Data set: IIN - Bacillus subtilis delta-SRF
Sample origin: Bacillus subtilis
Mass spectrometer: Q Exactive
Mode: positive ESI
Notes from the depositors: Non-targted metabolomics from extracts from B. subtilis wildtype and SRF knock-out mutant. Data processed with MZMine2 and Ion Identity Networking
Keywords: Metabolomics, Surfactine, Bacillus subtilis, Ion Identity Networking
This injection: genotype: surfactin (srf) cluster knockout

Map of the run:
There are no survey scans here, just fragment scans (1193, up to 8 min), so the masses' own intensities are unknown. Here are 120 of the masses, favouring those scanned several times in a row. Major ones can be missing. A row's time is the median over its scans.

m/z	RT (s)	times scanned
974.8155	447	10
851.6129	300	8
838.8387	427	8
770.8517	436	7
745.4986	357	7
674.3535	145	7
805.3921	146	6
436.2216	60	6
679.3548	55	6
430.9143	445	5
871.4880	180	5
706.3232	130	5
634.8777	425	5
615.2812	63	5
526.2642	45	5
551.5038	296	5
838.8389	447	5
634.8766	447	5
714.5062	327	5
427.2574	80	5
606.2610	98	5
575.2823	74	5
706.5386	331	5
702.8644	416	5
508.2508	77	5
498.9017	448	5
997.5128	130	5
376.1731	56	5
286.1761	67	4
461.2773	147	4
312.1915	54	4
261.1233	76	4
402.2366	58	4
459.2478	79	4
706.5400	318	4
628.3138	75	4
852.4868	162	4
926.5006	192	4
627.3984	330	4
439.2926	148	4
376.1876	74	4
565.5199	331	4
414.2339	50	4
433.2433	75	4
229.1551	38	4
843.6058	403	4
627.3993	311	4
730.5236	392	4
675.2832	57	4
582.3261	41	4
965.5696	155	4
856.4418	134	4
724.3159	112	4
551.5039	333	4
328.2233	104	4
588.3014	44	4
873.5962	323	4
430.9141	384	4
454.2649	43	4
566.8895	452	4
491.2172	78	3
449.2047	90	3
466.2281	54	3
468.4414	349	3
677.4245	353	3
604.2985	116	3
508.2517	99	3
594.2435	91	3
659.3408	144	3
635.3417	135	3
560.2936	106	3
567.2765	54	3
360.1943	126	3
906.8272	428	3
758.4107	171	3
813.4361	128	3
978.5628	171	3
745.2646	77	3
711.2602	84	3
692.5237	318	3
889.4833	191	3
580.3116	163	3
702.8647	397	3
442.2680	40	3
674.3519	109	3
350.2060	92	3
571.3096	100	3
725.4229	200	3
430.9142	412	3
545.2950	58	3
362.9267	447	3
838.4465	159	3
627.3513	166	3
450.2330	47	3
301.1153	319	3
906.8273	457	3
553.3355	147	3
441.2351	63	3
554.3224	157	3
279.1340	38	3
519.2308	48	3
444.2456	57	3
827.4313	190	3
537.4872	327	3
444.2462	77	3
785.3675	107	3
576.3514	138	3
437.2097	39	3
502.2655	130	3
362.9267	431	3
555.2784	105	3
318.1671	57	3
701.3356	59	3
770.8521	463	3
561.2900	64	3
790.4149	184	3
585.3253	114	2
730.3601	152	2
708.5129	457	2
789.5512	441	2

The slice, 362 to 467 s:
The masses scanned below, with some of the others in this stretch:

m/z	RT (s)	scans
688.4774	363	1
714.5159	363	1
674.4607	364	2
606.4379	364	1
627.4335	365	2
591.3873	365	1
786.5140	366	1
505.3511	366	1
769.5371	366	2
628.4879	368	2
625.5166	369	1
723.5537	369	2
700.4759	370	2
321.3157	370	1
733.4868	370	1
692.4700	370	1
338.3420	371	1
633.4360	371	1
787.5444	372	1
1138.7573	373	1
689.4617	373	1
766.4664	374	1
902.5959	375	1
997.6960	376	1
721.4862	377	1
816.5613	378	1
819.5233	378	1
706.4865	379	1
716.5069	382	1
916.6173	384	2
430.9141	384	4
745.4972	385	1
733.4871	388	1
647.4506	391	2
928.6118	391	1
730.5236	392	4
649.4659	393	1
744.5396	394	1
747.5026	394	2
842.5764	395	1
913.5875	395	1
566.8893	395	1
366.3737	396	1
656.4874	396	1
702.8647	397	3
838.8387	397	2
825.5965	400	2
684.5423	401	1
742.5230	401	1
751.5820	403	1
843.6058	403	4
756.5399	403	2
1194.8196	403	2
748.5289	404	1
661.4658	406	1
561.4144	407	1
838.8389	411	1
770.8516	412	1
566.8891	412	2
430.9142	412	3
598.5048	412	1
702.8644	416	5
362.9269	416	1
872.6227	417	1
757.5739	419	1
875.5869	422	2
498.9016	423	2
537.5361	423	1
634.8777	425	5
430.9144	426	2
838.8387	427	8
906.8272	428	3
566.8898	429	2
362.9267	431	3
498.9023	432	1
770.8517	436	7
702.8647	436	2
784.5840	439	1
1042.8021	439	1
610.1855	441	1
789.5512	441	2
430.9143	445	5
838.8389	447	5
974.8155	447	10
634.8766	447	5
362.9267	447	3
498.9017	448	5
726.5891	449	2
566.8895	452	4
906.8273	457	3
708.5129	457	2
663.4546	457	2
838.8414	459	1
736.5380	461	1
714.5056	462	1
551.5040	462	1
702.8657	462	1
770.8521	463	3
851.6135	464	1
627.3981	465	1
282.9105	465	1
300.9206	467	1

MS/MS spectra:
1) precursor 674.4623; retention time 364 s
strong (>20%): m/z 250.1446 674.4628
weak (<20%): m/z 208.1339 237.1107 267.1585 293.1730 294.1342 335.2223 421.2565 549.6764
Ranked ion formulas (unconfirmed): C37H65NNaO8+ 0.20. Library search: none.

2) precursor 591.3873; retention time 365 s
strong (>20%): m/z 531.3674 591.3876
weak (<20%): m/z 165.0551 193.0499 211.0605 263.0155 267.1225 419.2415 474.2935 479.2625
Ion C32H56NaO8+, likely [M+Na]+ of C32H56O8; structure open. Confidence 0.88. Class: Carboxylic acids and derivatives.
Annotated peaks:
165.0551 C9H9O3+
193.0499 C10H9O4+
211.0605 C10H11O5+
267.1225 C14H19O5+
419.2415 C22H36NaO6+
479.2625 C24H40NaO8+
531.3674 C30H52NaO6+ (C2H4O2 lost)
591.3876 precursor

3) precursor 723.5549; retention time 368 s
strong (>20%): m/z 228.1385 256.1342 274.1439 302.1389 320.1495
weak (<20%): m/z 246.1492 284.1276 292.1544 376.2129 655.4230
Ranked ion formulas (unconfirmed): C41H75N2O8+ 0.28. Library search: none.

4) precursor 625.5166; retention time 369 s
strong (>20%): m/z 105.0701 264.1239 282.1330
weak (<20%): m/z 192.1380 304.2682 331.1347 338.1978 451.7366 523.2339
Small ions: 105.0701 C8H9+. Ranked ion formulas (unconfirmed): C36H69N2O6+ 0.46. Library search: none.

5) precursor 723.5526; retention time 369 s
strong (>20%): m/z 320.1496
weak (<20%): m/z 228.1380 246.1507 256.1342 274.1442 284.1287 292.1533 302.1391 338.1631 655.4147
Ranked ion formulas (unconfirmed): C41H75N2O8+ 0.47. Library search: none.

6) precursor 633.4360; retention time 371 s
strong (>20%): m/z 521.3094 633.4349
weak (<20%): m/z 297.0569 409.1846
Best ion formula, uncertain: C35H62NaO8+. Confidence 0.73.
Annotated peaks:
409.1846 C19H30NaO8+
521.3094 C27H46NaO8+
633.4349 precursor

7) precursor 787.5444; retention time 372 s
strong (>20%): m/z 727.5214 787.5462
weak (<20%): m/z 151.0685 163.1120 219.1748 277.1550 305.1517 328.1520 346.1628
Losses from the precursor: C2H4O2 to 727.5214. Small ions: 163.1120 C11H15O+. No formula scored well. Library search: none.

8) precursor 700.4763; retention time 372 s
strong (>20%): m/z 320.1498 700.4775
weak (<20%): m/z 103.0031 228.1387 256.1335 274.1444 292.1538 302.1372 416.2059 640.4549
Losses from the precursor: C2H4O2 to 640.4549. Small ions: 103.0031 C3H3O4+. Ranked ion formulas (unconfirmed): C34H71NO11P+ 0.37; C39H67NNaO8+ 0.10. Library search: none.

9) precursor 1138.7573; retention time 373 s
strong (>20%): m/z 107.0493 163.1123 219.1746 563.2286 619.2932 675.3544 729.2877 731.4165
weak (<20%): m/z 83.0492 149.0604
Best ion formula, uncertain: C69H104NO12+. Confidence 0.55.
Possible structures for C69H100O12 [M+NH4]+ (probability):
CC(C)(C)c1cc(CCC(=O)OC(OC(=O)CCc2cc(C(C)(C)C)c(O)c(C(C)(C)C)c2)(OC(=O)CCc2cc(C(C)(C)C)c(O)c(C(C)(C)C)c2)OC(=O)CCc2cc(C(C)(C)C)c(O)c(C(C)(C)C)c2)cc(C(C)(C)C)c1O (0.11)
CC(C)(C)c1cc(CCC(=O)OCC(COC(=O)CCc2cc(C(C)(C)C)c(O)c(C(C)(C)C)c2)(COC(=O)CCc2cc(C(C)(C)C)c(O)c(C(C)(C)C)c2)COC(=O)CCc2cc(C(C)(C)C)c(O)c(C(C)(C)C)c2)ccc1O (0.09)
none of these (0.80)
Annotated peaks:
83.0492 C5H7O+
107.0493 C7H7O+
149.0604 C9H9O2+
163.1123 C11H15O+
219.1746 C15H23O+
675.3544 C40H51O9+
731.4165 C44H59O9+

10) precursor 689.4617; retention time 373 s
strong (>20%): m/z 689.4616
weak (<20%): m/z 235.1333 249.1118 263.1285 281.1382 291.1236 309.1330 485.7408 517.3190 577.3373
Ranked ion formulas (unconfirmed): C40H65O9+ 0.27. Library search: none.

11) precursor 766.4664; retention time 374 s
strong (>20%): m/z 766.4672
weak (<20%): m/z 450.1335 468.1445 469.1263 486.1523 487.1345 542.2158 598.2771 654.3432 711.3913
[M+H]+ of C44H59N7O5, probably Iscotrizinol, CCCCC(CC)COC(=O)c1ccc(Nc2nc(Nc3ccc(C(=O)NC(C)(C)C)cc3)nc(Nc3ccc(C(=O)OCC(CC)CCCC)cc3)n2)cc1. Confidence 0.83. Class: Benzene and substituted derivatives.
Possible structures for C44H59N7O5 [M+H]+ (probability):
Iscotrizinol, CCCCC(CC)COC(=O)c1ccc(Nc2nc(Nc3ccc(C(=O)NC(C)(C)C)cc3)nc(Nc3ccc(C(=O)OCC(CC)CCCC)cc3)n2)cc1 (0.83)
none of these (0.17)
Annotated peaks:
450.1335 C28H20NO5+
469.1263 C24H17N6O5+
486.1523 C24H20N7O5+
542.2158 C28H28N7O5+
598.2771 C32H36N7O5+
654.3432 C36H44N7O5+
766.4672 precursor

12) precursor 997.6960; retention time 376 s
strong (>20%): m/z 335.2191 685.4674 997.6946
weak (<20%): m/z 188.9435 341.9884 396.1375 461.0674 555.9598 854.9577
Best ion formula, uncertain: C57H98NaO12+.
Annotated peaks:
335.2191 C18H32NaO4+
396.1375 C26H20O4+•
997.6946 precursor

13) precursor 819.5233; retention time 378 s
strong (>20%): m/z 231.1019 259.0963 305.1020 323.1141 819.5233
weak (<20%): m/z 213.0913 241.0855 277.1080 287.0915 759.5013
Losses from the precursor: C2H4O2 to 759.5013. No formula scored well. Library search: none.

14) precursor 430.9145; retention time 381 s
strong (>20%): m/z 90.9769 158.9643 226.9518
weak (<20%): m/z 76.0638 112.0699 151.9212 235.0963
Likely salt cluster ion. Confidence 0.84.

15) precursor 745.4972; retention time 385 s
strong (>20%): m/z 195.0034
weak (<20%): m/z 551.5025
Ion C38H75NaO10P+, likely [M+Na]+ of C38H75O10P; structure open. Confidence 0.97. Class: Glycerophospholipids.
Annotated peaks:
195.0034 C3H9NaO6P+

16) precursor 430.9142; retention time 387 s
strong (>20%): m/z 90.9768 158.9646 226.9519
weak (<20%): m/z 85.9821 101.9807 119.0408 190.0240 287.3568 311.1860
Likely salt cluster ion. Confidence 0.84.

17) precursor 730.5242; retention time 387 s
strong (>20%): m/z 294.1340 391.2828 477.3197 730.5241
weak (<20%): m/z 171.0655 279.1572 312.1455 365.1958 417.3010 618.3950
Ranked ion formulas (unconfirmed): C41H73NNaO8+ 0.15. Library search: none.

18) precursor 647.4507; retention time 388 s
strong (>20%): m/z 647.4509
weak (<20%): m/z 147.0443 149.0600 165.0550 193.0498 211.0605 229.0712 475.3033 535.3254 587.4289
Ion C36H64NaO8+, likely [M+Na]+ of C36H64O8; structure open. Confidence 0.73.
Annotated peaks:
147.0443 C9H7O2+
149.0600 C9H9O2+
165.0550 C9H9O3+
193.0498 C10H9O4+
211.0605 C10H11O5+
229.0712 C10H13O6+
475.3033 C26H44NaO6+
535.3254 C28H48NaO8+
587.4289 C34H60NaO6+ (C2H4O2 lost)
647.4509 precursor

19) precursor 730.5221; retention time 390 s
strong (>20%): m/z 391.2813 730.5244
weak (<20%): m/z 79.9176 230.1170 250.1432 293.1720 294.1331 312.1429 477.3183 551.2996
Ranked ion formulas (unconfirmed): C41H73NNaO8+ 0.11. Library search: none.

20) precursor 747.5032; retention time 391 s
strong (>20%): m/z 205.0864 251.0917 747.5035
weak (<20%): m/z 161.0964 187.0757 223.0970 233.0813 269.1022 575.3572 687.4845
Losses from the precursor: C2H4O2 to 687.4845. Ranked ion formulas (unconfirmed): C41H72NaO10+ 0.24. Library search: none.

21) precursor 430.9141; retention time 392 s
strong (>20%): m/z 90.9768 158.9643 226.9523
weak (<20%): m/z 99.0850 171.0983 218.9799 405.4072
Likely salt cluster ion. Confidence 0.84.

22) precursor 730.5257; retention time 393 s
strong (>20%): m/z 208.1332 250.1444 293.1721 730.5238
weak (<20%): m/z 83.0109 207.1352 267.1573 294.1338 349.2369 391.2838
Ranked ion formulas (unconfirmed): C41H73NNaO8+ 0.08. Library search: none.

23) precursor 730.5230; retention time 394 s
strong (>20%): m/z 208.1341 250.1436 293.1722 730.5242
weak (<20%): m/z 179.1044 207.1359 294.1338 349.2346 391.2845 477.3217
Ranked ion formulas (unconfirmed): C41H73NNaO8+ 0.28. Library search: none.

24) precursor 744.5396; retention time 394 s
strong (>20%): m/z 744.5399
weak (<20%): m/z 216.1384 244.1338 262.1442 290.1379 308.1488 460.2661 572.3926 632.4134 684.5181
Losses from the precursor: C2H4O2 to 684.5181. Ranked ion formulas (unconfirmed): C37H79NO11P+ 0.18. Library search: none.

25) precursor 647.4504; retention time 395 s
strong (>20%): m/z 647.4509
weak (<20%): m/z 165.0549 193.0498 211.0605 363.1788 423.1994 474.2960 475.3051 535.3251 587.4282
Ion C36H64NaO8+, likely [M+Na]+ of C36H64O8; structure open. Confidence 0.86. Class: Carboxylic acids and derivatives.
Annotated peaks:
165.0549 C9H9O3+
193.0498 C10H9O4+
211.0605 C10H11O5+
363.1788 C18H28NaO6+
423.1994 C20H32NaO8+
474.2960 C26H43NaO6+•
475.3051 C26H44NaO6+
535.3251 C28H48NaO8+
587.4282 C34H60NaO6+ (C2H4O2 lost)
647.4509 precursor

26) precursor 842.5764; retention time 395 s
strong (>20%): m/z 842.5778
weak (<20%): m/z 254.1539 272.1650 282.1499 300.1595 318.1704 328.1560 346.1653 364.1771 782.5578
Losses from the precursor: C2H4O2 to 782.5578. No formula scored well. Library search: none.

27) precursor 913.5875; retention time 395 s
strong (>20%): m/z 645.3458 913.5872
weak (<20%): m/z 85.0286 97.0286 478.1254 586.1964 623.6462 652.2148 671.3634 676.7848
Small ions: 97.0286 C5H5O2+, 85.0286 C4H5O2+. No formula scored well. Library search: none.

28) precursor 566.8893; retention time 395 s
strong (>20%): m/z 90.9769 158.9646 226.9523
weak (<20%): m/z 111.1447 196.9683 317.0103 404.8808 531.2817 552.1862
Likely salt cluster ion. Confidence 0.80.

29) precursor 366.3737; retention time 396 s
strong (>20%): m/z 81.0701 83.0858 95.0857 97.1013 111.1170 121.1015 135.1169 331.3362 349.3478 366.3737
Ion C24H48NO+, likely [M+H]+ of C24H47NO; structure open. Confidence 0.92. Class: Fatty Acyls.
Annotated peaks:
81.0701 C6H9+
83.0858 C6H11+
95.0857 C7H11+
97.1013 C7H13+
111.1170 C8H15+
121.1015 C9H13+
135.1169 C10H15+
331.3362 C24H43+ (H2O + NH3 lost)
349.3478 C24H45O+ (NH3 lost)
366.3737 precursor

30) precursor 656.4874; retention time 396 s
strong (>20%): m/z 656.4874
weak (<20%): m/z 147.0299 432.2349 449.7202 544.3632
Best ion formula, uncertain: C38H67NNaO6+. Confidence 0.51.
Annotated peaks:
147.0299 C5H7O5+
432.2349 C22H35NNaO6+
544.3632 C30H51NNaO6+
656.4874 precursor

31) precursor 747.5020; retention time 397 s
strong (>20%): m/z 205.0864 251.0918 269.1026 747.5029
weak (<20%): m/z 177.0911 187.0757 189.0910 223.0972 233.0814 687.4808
Ranked ion formulas (unconfirmed): C43H71O10+ 0.08. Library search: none.

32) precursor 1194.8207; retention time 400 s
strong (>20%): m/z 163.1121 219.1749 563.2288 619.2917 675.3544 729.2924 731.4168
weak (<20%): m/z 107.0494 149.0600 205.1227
[M+NH4]+ of C73H108O12, probably Antioxidant 1010, CC(C)(C)c1cc(CCC(=O)OCC(COC(=O)CCc2cc(C(C)(C)C)c(O)c(C(C)(C)C)c2)(COC(=O)CCc2cc(C(C)(C)C)c(O)c(C(C)(C)C)c2)COC(=O)CCc2cc(C(C)(C)C)c(O)c(C(C)(C)C)c2)cc(C(C)(C)C)c1O. Confidence 0.85.
Possible structures for C73H108O12 [M+NH4]+ (probability):
Antioxidant 1010, CC(C)(C)c1cc(CCC(=O)OCC(COC(=O)CCc2cc(C(C)(C)C)c(O)c(C(C)(C)C)c2)(COC(=O)CCc2cc(C(C)(C)C)c(O)c(C(C)(C)C)c2)COC(=O)CCc2cc(C(C)(C)C)c(O)c(C(C)(C)C)c2)cc(C(C)(C)C)c1O (0.85)
none of these (0.15)
Annotated peaks:
107.0494 C7H7O+ hydroxybenzyl
149.0600 C9H9O2+
163.1121 C11H15O+
205.1227 C13H17O2+
219.1749 C15H23O+
675.3544 C40H51O9+
729.2924 C41H45O12+
731.4168 C44H59O9+

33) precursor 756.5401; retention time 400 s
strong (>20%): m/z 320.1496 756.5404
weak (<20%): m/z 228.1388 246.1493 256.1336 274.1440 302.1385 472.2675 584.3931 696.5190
Losses from the precursor: C2H4O2 to 696.5190. Ranked ion formulas (unconfirmed): C38H79NO11P+ 0.25. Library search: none.

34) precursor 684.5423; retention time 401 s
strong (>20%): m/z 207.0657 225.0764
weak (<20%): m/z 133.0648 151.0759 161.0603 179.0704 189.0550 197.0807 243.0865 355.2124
Ion C39H74NO8+, likely [M+NH4]+ of C39H70O8; structure open. Confidence 0.79.
Annotated peaks:
133.0648 C9H9O+
151.0759 C9H11O2+
161.0603 C10H9O2+
179.0704 C10H11O3+
189.0550 C11H9O3+
197.0807 C10H13O4+
207.0657 C11H11O4+
225.0764 C11H13O5+
243.0865 C11H15O6+
355.2124 C19H31O6+

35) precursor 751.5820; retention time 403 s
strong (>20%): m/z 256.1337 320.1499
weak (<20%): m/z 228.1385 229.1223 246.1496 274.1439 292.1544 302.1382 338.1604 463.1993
Ranked ion formulas (unconfirmed): C43H79N2O8+ 0.28. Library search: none.

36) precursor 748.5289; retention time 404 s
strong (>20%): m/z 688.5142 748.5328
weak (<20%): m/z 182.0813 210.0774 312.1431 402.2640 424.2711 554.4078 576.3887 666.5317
Ranked ion formulas (unconfirmed): C43H75NO7P+ 0.78; C41H76NNaO7P+ 0.10. Top candidate: [M+H]+ of C43H74NO7P. If C43H75NO7P+: assigned ions: 210.0774 C10H12NO4+, 182.0813 C9H12NO3+. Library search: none.

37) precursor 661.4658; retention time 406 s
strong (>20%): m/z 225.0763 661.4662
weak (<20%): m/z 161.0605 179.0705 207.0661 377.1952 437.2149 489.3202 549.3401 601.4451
Losses from the precursor: C2H4O2 to 601.4451. Ranked ion formulas (unconfirmed): C37H66NaO8+ 0.30. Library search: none.

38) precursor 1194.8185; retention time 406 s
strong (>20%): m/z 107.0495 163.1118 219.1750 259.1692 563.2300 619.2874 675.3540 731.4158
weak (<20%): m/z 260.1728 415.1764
Small ions: 107.0495 C7H7O+. No formula scored well. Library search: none.

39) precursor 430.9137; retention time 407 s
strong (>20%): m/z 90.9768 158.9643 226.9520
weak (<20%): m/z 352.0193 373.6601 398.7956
Likely salt cluster ion. Confidence 0.84.

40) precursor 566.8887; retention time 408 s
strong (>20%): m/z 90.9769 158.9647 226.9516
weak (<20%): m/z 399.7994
Likely salt cluster ion. Confidence 0.80.

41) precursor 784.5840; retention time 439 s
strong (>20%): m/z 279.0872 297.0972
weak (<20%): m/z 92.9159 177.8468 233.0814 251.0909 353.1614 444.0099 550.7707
Best ion formula, uncertain: C42H84NNaO8P+.

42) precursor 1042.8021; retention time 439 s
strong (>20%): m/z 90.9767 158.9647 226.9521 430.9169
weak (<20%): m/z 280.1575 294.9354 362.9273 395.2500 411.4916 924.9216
Likely salt cluster ion. Confidence 0.90.

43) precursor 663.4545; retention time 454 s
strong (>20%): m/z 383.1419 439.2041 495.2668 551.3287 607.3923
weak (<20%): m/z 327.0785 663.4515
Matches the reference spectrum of Tris(2,4-di-tert-butylphenyl)phosphate. Formula C42H63O4P, ion [M+H]+, structure CC(C)(C)c1ccc(OP(=O)(Oc2ccc(C(C)(C)C)cc2C(C)(C)C)Oc2ccc(C(C)(C)C)cc2C(C)(C)C)c(C(C)(C)C)c1. Regioisomers cannot be ruled out by MS2. (Organic acids and derivatives / Organic phosphoric acids and derivatives).
Annotated peaks:
383.1419 C22H24O4P+
439.2041 C26H32O4P+
495.2668 C30H40O4P+
551.3287 C34H48O4P+
607.3923 C38H56O4P+ (C4H8 lost)
663.4515 precursor

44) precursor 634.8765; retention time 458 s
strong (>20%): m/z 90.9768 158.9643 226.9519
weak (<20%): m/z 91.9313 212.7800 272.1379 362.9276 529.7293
Likely salt cluster ion. Confidence 0.80.

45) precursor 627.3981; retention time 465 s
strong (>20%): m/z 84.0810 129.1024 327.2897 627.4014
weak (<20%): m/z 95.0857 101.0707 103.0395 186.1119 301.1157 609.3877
Small ions: 129.1024 C6H13N2O+, 95.0857 C7H11+, 84.0810 C5H10N+. Often a marker: 84.0810 (lysine or pipecolate immonium); isomers are possible. Ranked ion formulas (unconfirmed): C29H60N2O10P+ 0.46; C31H55N4O9+ 0.23; C34H56N2NaO7+ 0.10. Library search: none.

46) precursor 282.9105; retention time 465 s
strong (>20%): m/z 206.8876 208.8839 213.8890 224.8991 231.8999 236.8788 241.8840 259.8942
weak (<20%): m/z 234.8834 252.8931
Likely inorganic or metal-containing ion. Confidence 0.80.

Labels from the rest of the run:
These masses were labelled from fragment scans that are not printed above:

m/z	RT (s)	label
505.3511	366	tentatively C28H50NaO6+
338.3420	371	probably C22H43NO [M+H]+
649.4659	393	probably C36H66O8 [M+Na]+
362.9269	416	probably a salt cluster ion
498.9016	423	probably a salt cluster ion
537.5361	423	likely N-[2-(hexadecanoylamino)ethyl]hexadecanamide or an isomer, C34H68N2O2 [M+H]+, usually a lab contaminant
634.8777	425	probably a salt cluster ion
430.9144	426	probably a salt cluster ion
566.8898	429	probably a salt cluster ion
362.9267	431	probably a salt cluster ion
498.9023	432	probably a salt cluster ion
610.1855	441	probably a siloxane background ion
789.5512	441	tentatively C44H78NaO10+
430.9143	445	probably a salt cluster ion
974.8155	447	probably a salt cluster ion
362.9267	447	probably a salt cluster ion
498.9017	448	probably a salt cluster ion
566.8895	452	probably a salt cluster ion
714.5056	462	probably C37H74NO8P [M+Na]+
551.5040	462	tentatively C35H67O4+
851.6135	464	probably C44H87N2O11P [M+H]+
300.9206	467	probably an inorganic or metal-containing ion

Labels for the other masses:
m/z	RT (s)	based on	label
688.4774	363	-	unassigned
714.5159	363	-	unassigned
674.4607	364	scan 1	unassigned
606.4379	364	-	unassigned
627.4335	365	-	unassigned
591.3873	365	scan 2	probably C32H56O8 [M+Na]+
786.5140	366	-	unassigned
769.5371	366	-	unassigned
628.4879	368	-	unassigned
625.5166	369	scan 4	unassigned
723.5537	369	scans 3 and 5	unassigned
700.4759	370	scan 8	unassigned
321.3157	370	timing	probably [M+H-NH3]+ of the molecule that gives 338.3420 (C22H43NO)
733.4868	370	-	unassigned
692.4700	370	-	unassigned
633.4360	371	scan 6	tentatively C35H62NaO8+
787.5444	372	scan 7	unassigned
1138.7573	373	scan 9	tentatively C69H104NO12+
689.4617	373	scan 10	unassigned
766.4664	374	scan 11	likely Iscotrizinol, C44H59N7O5 [M+H]+, usually a lab contaminant
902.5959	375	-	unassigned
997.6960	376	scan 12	tentatively C57H98NaO12+
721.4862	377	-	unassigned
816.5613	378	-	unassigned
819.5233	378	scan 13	unassigned
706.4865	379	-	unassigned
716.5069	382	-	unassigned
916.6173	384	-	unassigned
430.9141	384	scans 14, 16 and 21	probably a salt cluster ion
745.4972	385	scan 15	probably C38H75O10P [M+Na]+
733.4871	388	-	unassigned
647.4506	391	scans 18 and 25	probably C36H64O8 [M+Na]+
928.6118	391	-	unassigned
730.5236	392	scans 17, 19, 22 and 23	unassigned
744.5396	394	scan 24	unassigned
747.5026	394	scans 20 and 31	unassigned
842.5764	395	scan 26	unassigned
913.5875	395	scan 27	unassigned
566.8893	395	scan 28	probably a salt cluster ion
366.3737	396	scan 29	probably C24H47NO [M+H]+
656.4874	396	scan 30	tentatively C38H67NNaO6+
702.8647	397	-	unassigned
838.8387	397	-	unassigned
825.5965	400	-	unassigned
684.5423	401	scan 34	probably C39H70O8 [M+NH4]+
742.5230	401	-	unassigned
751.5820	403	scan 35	unassigned
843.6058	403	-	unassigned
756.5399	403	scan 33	unassigned
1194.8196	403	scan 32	likely Antioxidant 1010, C73H108O12 [M+NH4]+, usually a lab contaminant
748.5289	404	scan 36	unassigned
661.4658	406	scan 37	unassigned
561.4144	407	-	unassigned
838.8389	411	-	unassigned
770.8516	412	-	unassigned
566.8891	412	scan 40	probably a salt cluster ion
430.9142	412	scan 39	probably a salt cluster ion
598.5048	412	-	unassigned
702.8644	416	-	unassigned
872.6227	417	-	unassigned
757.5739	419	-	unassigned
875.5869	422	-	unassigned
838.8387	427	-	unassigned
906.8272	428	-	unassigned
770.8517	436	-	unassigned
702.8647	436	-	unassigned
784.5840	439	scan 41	tentatively C42H84NNaO8P+
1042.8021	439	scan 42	probably a salt cluster ion
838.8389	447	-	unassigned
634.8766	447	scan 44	probably a salt cluster ion
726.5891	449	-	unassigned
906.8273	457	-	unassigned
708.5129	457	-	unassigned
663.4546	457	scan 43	putatively Tris(2,4-di-tert-butylphenyl)phosphate, C42H63O4P [M+H]+, usually a lab contaminant
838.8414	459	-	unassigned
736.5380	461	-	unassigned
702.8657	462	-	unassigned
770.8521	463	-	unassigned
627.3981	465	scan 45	unassigned
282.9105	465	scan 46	probably an inorganic or metal-containing ion

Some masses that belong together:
- At 371 s, 2 masses probably come from one molecule, C22H43NO: 338.3420 [M+H]+ and 321.3157 [M+H-NH3]+.